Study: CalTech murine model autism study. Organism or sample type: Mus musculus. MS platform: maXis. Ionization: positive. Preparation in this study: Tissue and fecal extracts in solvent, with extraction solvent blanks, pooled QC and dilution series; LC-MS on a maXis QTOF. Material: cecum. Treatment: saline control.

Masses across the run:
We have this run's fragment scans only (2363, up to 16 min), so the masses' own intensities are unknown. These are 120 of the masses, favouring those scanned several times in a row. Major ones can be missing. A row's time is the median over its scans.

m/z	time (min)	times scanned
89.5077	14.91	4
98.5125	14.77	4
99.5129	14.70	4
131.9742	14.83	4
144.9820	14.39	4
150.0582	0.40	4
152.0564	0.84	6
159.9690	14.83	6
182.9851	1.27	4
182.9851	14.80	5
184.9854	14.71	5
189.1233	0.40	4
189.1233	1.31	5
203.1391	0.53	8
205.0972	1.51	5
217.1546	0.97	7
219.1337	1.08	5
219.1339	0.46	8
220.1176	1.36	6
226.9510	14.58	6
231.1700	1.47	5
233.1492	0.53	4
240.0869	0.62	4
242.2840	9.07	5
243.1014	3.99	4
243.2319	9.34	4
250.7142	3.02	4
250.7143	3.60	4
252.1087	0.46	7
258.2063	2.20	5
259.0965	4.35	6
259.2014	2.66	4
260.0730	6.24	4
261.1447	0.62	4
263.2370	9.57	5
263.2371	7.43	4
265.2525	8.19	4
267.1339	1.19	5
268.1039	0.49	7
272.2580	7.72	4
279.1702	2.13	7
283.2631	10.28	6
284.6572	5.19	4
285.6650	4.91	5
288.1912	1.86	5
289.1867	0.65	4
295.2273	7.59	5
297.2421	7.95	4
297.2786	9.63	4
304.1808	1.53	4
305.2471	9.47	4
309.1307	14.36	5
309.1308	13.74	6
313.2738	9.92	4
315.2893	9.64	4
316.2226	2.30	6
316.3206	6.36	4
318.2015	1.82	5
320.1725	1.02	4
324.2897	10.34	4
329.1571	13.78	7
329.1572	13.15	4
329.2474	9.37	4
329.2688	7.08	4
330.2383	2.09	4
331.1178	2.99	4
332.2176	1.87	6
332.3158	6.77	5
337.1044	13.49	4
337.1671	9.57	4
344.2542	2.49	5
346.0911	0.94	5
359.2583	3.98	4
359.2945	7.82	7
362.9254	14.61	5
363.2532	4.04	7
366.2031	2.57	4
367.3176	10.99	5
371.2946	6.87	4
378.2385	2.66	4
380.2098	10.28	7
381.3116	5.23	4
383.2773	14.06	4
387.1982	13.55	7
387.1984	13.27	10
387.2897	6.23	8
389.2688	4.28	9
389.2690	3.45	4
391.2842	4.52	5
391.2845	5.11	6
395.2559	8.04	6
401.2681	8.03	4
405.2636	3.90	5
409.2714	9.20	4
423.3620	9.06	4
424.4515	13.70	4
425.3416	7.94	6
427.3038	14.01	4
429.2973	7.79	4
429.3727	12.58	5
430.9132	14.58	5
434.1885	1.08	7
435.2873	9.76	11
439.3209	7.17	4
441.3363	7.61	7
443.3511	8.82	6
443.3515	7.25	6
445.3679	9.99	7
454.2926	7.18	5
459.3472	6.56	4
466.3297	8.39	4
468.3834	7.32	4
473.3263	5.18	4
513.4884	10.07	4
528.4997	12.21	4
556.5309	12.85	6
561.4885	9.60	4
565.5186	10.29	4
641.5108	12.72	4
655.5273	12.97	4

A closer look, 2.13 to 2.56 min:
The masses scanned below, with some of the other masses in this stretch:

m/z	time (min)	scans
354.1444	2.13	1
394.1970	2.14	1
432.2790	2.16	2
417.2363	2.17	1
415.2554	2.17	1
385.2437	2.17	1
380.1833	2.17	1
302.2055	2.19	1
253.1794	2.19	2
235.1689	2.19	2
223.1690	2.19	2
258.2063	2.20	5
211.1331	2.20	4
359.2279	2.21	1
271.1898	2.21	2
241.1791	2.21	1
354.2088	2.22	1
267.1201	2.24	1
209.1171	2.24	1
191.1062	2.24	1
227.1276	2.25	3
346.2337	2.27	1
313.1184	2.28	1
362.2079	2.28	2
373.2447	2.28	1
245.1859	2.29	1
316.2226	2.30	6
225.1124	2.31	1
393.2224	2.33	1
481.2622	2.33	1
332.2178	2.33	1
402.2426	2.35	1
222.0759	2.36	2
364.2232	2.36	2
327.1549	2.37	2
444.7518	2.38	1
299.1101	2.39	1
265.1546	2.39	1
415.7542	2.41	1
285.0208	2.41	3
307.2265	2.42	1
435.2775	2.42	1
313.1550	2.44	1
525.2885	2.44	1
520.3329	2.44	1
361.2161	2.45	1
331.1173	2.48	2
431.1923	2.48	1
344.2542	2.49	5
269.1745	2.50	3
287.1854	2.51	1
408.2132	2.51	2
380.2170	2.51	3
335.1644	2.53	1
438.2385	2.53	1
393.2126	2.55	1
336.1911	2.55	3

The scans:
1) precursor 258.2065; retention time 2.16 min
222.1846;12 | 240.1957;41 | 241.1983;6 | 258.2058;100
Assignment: C14H28NO3+; most likely C14H27NO3 as [M+H]+. No structure assigned. This scan alone may not settle the call.
Annotated peaks:
  222.1846 = C14H24NO+ (2 H2O lost)
  240.1957 = C14H26NO2+ (H2O lost)
  258.2058 = precursor

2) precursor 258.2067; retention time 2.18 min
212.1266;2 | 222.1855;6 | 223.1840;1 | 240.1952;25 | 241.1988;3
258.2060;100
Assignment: C14H28NO3+; most likely C14H27NO3 as [M+H]+. No structure assigned.
Ranked candidates for C14H27NO3 [M+H]+:
  0.21 CC1NC(CCCCCCCC(=O)O)CCC1O
  0.79 not listed
Annotated peaks:
  222.1855 = C14H24NO+ (2 H2O lost)
  240.1952 = C14H26NO2+ (H2O lost)
  258.2060 = precursor

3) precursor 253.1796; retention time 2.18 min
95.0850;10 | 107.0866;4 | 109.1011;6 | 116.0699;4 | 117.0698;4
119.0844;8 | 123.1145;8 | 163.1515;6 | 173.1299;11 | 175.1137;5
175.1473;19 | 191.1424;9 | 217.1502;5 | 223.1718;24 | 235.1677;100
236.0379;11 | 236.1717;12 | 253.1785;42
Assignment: C15H25O3+; most likely C15H24O3 as [M+H]+. No structure assigned.

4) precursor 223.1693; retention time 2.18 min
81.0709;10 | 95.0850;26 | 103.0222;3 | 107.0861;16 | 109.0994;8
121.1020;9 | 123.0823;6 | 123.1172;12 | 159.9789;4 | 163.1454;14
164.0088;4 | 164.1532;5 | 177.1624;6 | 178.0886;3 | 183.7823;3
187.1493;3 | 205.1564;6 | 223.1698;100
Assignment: The ion is C14H23O2+.

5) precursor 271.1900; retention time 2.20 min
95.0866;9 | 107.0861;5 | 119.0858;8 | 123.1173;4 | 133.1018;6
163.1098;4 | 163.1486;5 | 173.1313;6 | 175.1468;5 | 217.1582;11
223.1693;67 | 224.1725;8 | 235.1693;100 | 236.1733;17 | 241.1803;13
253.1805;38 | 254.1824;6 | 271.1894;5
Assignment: C15H27O4+; most likely C15H26O4 as [M+H]+. No structure assigned.
Annotated peaks:
  107.0861 = C8H11+
  119.0858 = C9H11+
  133.1018 = C10H13+
  163.1486 = C12H19+
  217.1582 = C15H21O+ (3 H2O lost)
  223.1693 = C14H23O2+ (CH4O2 lost)
  235.1693 = C15H23O2+ (2 H2O lost)
  241.1803 = C14H25O3+ (CH2O lost)
  253.1805 = C15H25O3+ (H2O lost)
  271.1894 = precursor

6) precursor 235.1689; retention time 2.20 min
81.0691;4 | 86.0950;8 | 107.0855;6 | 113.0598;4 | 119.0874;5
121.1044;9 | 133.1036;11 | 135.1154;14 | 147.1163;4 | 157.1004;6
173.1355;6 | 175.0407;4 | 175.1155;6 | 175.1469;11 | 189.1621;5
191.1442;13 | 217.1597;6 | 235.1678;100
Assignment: Appears at about the same time as scan 5, and together they fit one molecule, C15H26O4, as [M+H]+ there and [M+H-2H2O]+ here. From this scan alone: Losses from the precursor: C2H4O2 to 175.1469. Fragments with one fitting formula: 147.1163 C11H15+, 113.0598 C6H9O2+, 107.0855 C8H11+.

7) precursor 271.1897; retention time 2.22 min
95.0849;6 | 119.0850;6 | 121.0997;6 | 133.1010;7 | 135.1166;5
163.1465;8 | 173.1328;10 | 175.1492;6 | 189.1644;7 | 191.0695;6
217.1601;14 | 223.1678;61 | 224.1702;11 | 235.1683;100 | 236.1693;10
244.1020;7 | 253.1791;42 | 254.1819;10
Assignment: The ion is C15H27O4+. This ion alone may not settle the call.
Annotated peaks:
  95.0849 = C7H11+
  119.0850 = C9H11+
  133.1010 = C10H13+
  135.1166 = C10H15+
  173.1328 = C13H17+
  189.1644 = C14H21+
  235.1683 = C15H23O2+ (2 H2O lost)
  253.1791 = C15H25O3+ (H2O lost)

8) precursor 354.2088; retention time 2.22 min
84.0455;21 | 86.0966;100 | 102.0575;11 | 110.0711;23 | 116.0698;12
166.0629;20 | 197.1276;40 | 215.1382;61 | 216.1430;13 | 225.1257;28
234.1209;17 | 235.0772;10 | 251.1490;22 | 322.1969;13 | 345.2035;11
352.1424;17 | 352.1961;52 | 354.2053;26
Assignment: Fragments with one fitting formula: 110.0711 C5H8N3+, 86.0966 C5H12N+. Commonly read as 110.0711 (histidine immonium), 86.0966 (leucine or isoleucine immonium), though other structures fit.

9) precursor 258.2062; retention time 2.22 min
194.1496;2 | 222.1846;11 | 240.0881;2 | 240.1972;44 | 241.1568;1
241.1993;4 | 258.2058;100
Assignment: The ion is C14H28NO3+. This scan alone may not settle the call.

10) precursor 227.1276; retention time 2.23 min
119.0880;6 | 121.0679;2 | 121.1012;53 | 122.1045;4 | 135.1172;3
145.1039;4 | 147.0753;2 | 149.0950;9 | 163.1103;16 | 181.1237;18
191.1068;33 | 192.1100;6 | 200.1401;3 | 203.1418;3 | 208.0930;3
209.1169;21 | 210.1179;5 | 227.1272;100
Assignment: C12H19O4+; most likely C12H18O4 as [M+H]+. No structure assigned. This scan alone may not settle the call.
Annotated peaks:
  121.1012 = C9H13+
  135.1172 = C10H15+ (C2H4O4 lost)
  149.0950 = C10H13O+ (C2H6O3 lost)
  191.1068 = C12H15O2+ (2 H2O lost)
  209.1169 = C12H17O3+ (H2O lost)
  227.1272 = precursor

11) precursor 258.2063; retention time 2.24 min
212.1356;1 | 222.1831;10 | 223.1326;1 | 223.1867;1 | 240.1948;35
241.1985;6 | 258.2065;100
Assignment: C14H28NO3+; most likely C14H27NO3 as [M+H]+. No structure assigned. This scan alone may not settle the call.
Annotated peaks:
  240.1948 = C14H26NO2+ (H2O lost)
  258.2065 = precursor

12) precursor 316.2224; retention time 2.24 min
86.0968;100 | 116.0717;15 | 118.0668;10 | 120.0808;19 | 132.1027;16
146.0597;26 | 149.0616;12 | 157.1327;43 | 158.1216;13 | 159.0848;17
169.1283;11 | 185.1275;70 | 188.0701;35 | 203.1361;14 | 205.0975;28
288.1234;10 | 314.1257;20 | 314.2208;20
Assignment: Best ion formula, uncertain: C15H30N3O4+.
Ranked candidates for C15H29N3O4 [M+H]+:
  0.31 Leu-Ala-Leu, CC(C)CC(N)C(=O)NC(C)C(=O)NC(CC(C)C)C(=O)O
  0.04 Ile-Ala-Leu, CCC(C)C(N)C(=O)NC(C)C(=O)NC(CC(C)C)C(=O)O
  0.04 Ile-Ala-Ile, CCC(C)C(N)C(=O)NC(C)C(=O)NC(C(=O)O)C(C)CC
  0.61 not listed
Annotated peaks:
  86.0968 = C5H12N+
  120.0808 = C8H10N+
  132.1027 = C6H14NO2+
  146.0597 = C9H8NO+
  157.1327 = C8H17N2O+
  185.1275 = C9H17N2O2+

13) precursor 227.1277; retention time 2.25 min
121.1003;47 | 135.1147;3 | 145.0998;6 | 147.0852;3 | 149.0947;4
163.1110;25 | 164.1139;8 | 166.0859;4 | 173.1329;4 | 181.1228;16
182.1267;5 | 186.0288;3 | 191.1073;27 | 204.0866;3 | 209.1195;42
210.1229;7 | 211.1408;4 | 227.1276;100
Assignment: C12H19O4+; most likely C12H18O4 as [M+H]+. No structure assigned.
Annotated peaks:
  121.1003 = C9H13+
  163.1110 = C11H15O+ (CH2O2 + H2O lost)
  181.1228 = C11H17O2+ (CH2O2 lost)
  191.1073 = C12H15O2+ (2 H2O lost)
  227.1276 = precursor

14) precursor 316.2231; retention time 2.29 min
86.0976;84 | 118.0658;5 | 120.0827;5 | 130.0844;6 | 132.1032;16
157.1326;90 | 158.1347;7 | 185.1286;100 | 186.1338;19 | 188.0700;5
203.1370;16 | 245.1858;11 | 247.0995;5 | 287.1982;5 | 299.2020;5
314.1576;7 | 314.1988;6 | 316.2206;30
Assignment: C15H30N3O4+; most likely C15H29N3O4 as [M+H]+. No structure assigned. This scan alone may not settle the call.
Annotated peaks:
  118.0658 = C8H8N+
  157.1326 = C8H17N2O+
  185.1286 = C9H17N2O2+
  245.1858 = C12H25N2O3+ (C3H5NO lost)
  316.2206 = precursor

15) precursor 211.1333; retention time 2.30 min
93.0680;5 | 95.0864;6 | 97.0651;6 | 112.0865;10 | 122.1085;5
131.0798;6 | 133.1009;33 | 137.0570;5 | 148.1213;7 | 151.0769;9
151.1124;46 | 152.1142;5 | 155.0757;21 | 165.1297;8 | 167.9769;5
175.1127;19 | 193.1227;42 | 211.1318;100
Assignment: The ion is C12H19O3+.
Ranked candidates for C12H18O3 [M+H]+:
  0.13 Jasmonic acid, CCC=CCC1C(=O)CCC1CC(=O)O
  0.05 Botryosphaerinone, CCC=CCC1CC(=O)CC1CC(=O)O
  0.82 not listed
Annotated peaks:
  95.0864 = C7H11+
  97.0651 = C6H9O+
  133.1009 = C10H13+ (C2H6O3 lost)
  151.1124 = C10H15O+ (C2H4O2 lost)
  193.1227 = C12H17O2+ (H2O lost)
  211.1318 = precursor

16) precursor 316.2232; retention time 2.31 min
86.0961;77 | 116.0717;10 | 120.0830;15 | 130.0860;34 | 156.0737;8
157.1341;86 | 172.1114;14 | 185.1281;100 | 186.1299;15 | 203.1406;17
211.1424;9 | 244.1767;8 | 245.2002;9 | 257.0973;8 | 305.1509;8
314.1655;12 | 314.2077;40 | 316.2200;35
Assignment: C15H30N3O4+; most likely C15H29N3O4 as [M+H]+. No structure assigned.
Ranked candidates for C15H29N3O4 [M+H]+:
  0.06 Ala-Leu-Leu, CC(C)CC(NC(=O)C(CC(C)C)NC(=O)C(C)N)C(=O)O
  0.04 Ala-Ile-Ile, CCC(C)C(NC(=O)C(NC(=O)C(C)N)C(C)CC)C(=O)O
  0.03 Ala-Leu-Ile, CCC(C)C(NC(=O)C(CC(C)C)NC(=O)C(C)N)C(=O)O
  0.03 Ala-Ile-Leu, CCC(C)C(NC(=O)C(C)N)C(=O)NC(CC(C)C)C(=O)O
  0.84 not listed
Annotated peaks:
  86.0961 = C5H12N+
  130.0860 = C6H12NO2+
  157.1341 = C8H17N2O+
  172.1114 = C12H14N+
  185.1281 = C9H17N2O2+
  203.1406 = C12H17N3+•
  316.2200 = precursor

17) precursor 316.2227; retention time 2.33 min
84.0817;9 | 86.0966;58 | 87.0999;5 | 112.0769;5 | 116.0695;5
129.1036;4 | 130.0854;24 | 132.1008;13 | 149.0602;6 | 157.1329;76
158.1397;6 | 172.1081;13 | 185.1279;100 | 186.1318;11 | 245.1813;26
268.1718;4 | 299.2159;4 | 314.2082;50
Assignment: C15H30N3O4+; most likely C15H29N3O4 as [M+H]+. No structure assigned.
Ranked candidates for C15H29N3O4 [M+H]+:
  0.06 Ala-Leu-Leu, CC(C)CC(NC(=O)C(CC(C)C)NC(=O)C(C)N)C(=O)O
  0.04 Ala-Ile-Ile, CCC(C)C(NC(=O)C(NC(=O)C(C)N)C(C)CC)C(=O)O
  0.03 Ala-Leu-Ile, CCC(C)C(NC(=O)C(CC(C)C)NC(=O)C(C)N)C(=O)O
  0.03 Ala-Ile-Leu, CCC(C)C(NC(=O)C(C)N)C(=O)NC(CC(C)C)C(=O)O
  0.84 not listed
Annotated peaks:
  84.0817 = C5H10N+
  86.0966 = C5H12N+
  116.0695 = C5H10NO2+
  130.0854 = C6H12NO2+
  149.0602 = C9H9O2+
  157.1329 = C8H17N2O+
  172.1081 = C7H14N3O2+
  185.1279 = C9H17N2O2+

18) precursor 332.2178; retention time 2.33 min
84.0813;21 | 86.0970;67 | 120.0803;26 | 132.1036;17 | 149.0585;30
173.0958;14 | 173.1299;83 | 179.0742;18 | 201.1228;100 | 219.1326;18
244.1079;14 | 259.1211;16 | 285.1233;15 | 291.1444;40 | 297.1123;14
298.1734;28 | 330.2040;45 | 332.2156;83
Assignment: Fragments with one fitting formula: 120.0803 C8H10N+, 84.0813 C5H10N+. Commonly read as 120.0803 (phenylalanine immonium), 84.0813 (lysine or pipecolate immonium), though other structures fit.

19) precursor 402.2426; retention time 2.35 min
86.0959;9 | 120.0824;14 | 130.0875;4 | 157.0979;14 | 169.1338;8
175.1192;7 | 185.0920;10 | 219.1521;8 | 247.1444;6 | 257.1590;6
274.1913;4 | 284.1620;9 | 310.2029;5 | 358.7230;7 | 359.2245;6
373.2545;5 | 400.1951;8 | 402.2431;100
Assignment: Fragments with one fitting formula: 169.1338 C9H17N2O+, 86.0959 C5H12N+. Commonly read as 86.0959 (leucine or isoleucine immonium), though other structures fit.

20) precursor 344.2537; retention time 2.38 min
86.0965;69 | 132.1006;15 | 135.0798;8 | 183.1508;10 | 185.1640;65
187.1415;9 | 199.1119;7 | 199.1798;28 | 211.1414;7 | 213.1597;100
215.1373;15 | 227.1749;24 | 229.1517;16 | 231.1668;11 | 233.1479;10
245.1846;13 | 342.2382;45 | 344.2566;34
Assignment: C17H34N3O4+; most likely C17H33N3O4 as [M+H]+. No structure assigned.
Annotated peaks:
  86.0965 = C5H12N+
  135.0798 = C9H11O+
  185.1640 = C10H21N2O+
  199.1798 = C11H23N2O+
  213.1597 = C11H21N2O2+
  227.1749 = C12H23N2O2+
  344.2566 = precursor

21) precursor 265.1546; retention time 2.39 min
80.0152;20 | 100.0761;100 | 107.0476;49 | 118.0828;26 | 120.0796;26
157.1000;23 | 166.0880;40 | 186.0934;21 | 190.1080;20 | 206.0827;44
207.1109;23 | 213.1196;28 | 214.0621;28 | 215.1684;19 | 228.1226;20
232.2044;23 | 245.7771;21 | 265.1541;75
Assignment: Best ion formula, uncertain: C14H21N2O3+. Some main peaks are unassigned, so the spectrum may be mixed.

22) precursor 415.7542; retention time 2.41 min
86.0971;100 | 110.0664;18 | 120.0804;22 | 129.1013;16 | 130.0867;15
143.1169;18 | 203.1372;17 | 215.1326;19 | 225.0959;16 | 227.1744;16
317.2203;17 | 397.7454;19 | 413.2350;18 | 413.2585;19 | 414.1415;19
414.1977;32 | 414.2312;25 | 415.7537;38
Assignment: Fragments with one fitting formula: 130.0867 C6H12NO2+, 120.0804 C8H10N+. Commonly read as 120.0804 (phenylalanine immonium), though other structures fit.

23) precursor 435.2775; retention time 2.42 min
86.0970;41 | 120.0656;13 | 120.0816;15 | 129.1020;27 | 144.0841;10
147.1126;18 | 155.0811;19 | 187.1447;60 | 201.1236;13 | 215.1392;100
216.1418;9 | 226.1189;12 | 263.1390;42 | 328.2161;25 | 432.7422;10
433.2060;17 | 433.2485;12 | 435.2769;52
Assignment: Fragments with one fitting formula: 155.0811 C7H11N2O2+, 147.1126 C6H15N2O2+, 129.1020 C6H13N2O+, 120.0656 C4H10NO3+.

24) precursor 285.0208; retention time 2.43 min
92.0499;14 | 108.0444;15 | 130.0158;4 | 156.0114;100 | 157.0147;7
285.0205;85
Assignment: C10H9ClN4O2S, seen as [M+H]+; assigned to Sulfachloropyridazine, Nc1ccc(S(=O)(=O)Nc2ccc(Cl)nn2)cc1. Class: Benzene and substituted derivatives.
Ranked candidates for C10H9ClN4O2S [M+H]+:
  0.91 Sulfachloropyridazine, Nc1ccc(S(=O)(=O)Nc2ccc(Cl)nn2)cc1
  0.04 Sulfaclozine, Nc1ccc(S(=O)(=O)Nc2cncc(Cl)n2)cc1
  0.05 not listed
Annotated peaks:
  92.0499 = C6H6N+
  108.0444 = C6H6NO+
  130.0158 = C4H5ClN3+
  156.0114 = C6H6NO2S+
  285.0205 = precursor

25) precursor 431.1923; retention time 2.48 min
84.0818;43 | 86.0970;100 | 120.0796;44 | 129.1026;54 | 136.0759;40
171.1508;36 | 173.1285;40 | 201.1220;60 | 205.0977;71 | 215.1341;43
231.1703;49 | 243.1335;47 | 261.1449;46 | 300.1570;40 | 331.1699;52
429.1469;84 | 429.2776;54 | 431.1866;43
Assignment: Best ion formula, uncertain: C21H27N4O6+.

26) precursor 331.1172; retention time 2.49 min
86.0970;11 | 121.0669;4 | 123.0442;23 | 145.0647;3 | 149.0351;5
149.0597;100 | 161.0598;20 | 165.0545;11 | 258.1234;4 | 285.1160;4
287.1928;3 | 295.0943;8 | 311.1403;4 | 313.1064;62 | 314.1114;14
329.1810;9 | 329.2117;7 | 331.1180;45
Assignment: Losses from the precursor: H2O to 313.1064. Fragments with one fitting formula: 123.0442 C7H7O2+.

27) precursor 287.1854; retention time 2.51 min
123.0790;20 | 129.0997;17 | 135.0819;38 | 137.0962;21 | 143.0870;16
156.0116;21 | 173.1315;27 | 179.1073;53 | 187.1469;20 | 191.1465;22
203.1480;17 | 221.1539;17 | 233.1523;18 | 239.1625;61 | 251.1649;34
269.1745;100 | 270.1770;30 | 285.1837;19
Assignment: Losses from the precursor: H2O to 269.1745, 2 H2O to 251.1649. Fragments with one fitting formula: 137.0962 C9H13O+.

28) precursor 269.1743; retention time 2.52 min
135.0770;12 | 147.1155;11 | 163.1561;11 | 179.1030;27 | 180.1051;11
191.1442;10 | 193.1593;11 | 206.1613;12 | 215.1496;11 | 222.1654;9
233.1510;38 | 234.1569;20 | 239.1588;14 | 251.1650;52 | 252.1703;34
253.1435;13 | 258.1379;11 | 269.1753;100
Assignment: No confident match or formula.

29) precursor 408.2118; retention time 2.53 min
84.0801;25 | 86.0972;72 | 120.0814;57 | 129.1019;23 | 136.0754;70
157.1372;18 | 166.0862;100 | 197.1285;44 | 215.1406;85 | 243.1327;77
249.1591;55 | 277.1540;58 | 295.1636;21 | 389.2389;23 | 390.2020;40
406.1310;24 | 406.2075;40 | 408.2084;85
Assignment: Losses from the precursor: H2O to 390.2020. Fragments with one fitting formula: 166.0862 C9H12NO2+, 136.0754 C8H10NO+, 129.1019 C6H13N2O+, 84.0801 C5H10N+. Commonly read as 136.0754 (tyrosine immonium), 84.0801 (lysine or pipecolate immonium), though other structures fit.

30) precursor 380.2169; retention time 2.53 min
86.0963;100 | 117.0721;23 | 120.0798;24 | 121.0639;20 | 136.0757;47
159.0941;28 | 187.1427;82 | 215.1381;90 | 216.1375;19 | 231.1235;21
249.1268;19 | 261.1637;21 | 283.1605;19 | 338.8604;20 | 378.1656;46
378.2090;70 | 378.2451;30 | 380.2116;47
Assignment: Best ion formula, uncertain: C19H30N3O5+. This scan alone may not settle the call.
Annotated peaks:
  86.0963 = C5H12N+
  120.0798 = C8H10N+
  121.0639 = C8H9O+
  136.0757 = C8H10NO+
  215.1381 = C10H19N2O3+
  216.1375 = C14H18NO+
  231.1235 = C11H19O5+
  249.1268 = C18H17O+

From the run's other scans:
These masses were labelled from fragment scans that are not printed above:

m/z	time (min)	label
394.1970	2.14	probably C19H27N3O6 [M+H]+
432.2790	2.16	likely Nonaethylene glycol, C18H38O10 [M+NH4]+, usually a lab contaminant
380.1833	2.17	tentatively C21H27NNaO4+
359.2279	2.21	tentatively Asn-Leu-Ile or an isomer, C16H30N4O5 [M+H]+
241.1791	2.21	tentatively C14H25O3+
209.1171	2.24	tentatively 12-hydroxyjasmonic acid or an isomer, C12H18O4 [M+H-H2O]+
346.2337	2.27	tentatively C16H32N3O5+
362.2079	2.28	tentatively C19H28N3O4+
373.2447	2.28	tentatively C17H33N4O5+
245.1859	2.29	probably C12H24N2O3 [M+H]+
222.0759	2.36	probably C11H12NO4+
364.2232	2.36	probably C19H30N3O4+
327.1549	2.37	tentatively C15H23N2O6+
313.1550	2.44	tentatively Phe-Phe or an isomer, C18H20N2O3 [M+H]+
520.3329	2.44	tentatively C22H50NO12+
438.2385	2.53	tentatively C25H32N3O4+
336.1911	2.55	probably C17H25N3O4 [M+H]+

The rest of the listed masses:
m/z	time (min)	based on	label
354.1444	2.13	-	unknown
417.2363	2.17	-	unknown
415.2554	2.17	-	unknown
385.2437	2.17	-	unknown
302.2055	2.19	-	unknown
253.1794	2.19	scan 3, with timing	probably [M+H-H2O]+ of the molecule that gives 271.1898 (C15H26O4)
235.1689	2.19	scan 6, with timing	probably [M+H-2H2O]+ of the molecule that gives 271.1898 (C15H26O4)
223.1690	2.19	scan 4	probably C14H23O2+
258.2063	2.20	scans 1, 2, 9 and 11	probably C14H27NO3 [M+H]+
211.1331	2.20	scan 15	C12H19O3+
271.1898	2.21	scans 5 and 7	probably C15H26O4 [M+H]+
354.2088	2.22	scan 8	unknown
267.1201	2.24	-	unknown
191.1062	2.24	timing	probably [M+H-2H2O]+ of the molecule that gives 209.1171 (tentatively 12-hydroxyjasmonic acid or an isomer)
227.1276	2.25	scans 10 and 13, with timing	probably [M+H]+ of the molecule that gives 209.1171 (tentatively 12-hydroxyjasmonic acid or an isomer)
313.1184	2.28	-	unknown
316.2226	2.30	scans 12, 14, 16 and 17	probably C15H29N3O4 [M+H]+
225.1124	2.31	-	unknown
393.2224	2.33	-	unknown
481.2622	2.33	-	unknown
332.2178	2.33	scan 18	unknown
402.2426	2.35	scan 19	unknown
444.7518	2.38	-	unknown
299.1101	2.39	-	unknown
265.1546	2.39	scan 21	tentatively C14H21N2O3+ (the spectrum may be mixed)
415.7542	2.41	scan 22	unknown
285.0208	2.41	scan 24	Sulfachloropyridazine, C10H9ClN4O2S [M+H]+, often an added standard
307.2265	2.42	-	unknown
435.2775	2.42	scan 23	unknown
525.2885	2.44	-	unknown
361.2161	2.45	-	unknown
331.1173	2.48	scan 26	unknown
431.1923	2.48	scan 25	tentatively C21H27N4O6+
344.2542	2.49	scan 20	probably C17H33N3O4 [M+H]+
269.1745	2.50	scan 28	unknown
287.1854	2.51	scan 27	unknown
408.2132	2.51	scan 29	unknown
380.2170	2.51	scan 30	tentatively C19H30N3O5+
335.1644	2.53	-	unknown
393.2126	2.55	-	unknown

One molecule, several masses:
- At 2.21 min, 3 masses probably come from one molecule, C15H26O4: 271.1898 [M+H]+, 253.1794 [M+H-H2O]+ and 235.1689 [M+H-2H2O]+.
- At 2.24 min, 3 masses probably come from one molecule, tentatively 12-hydroxyjasmonic acid or an isomer (C12H18O4): 209.1171 [M+H-H2O]+, 227.1276 [M+H]+ and 191.1062 [M+H-2H2O]+.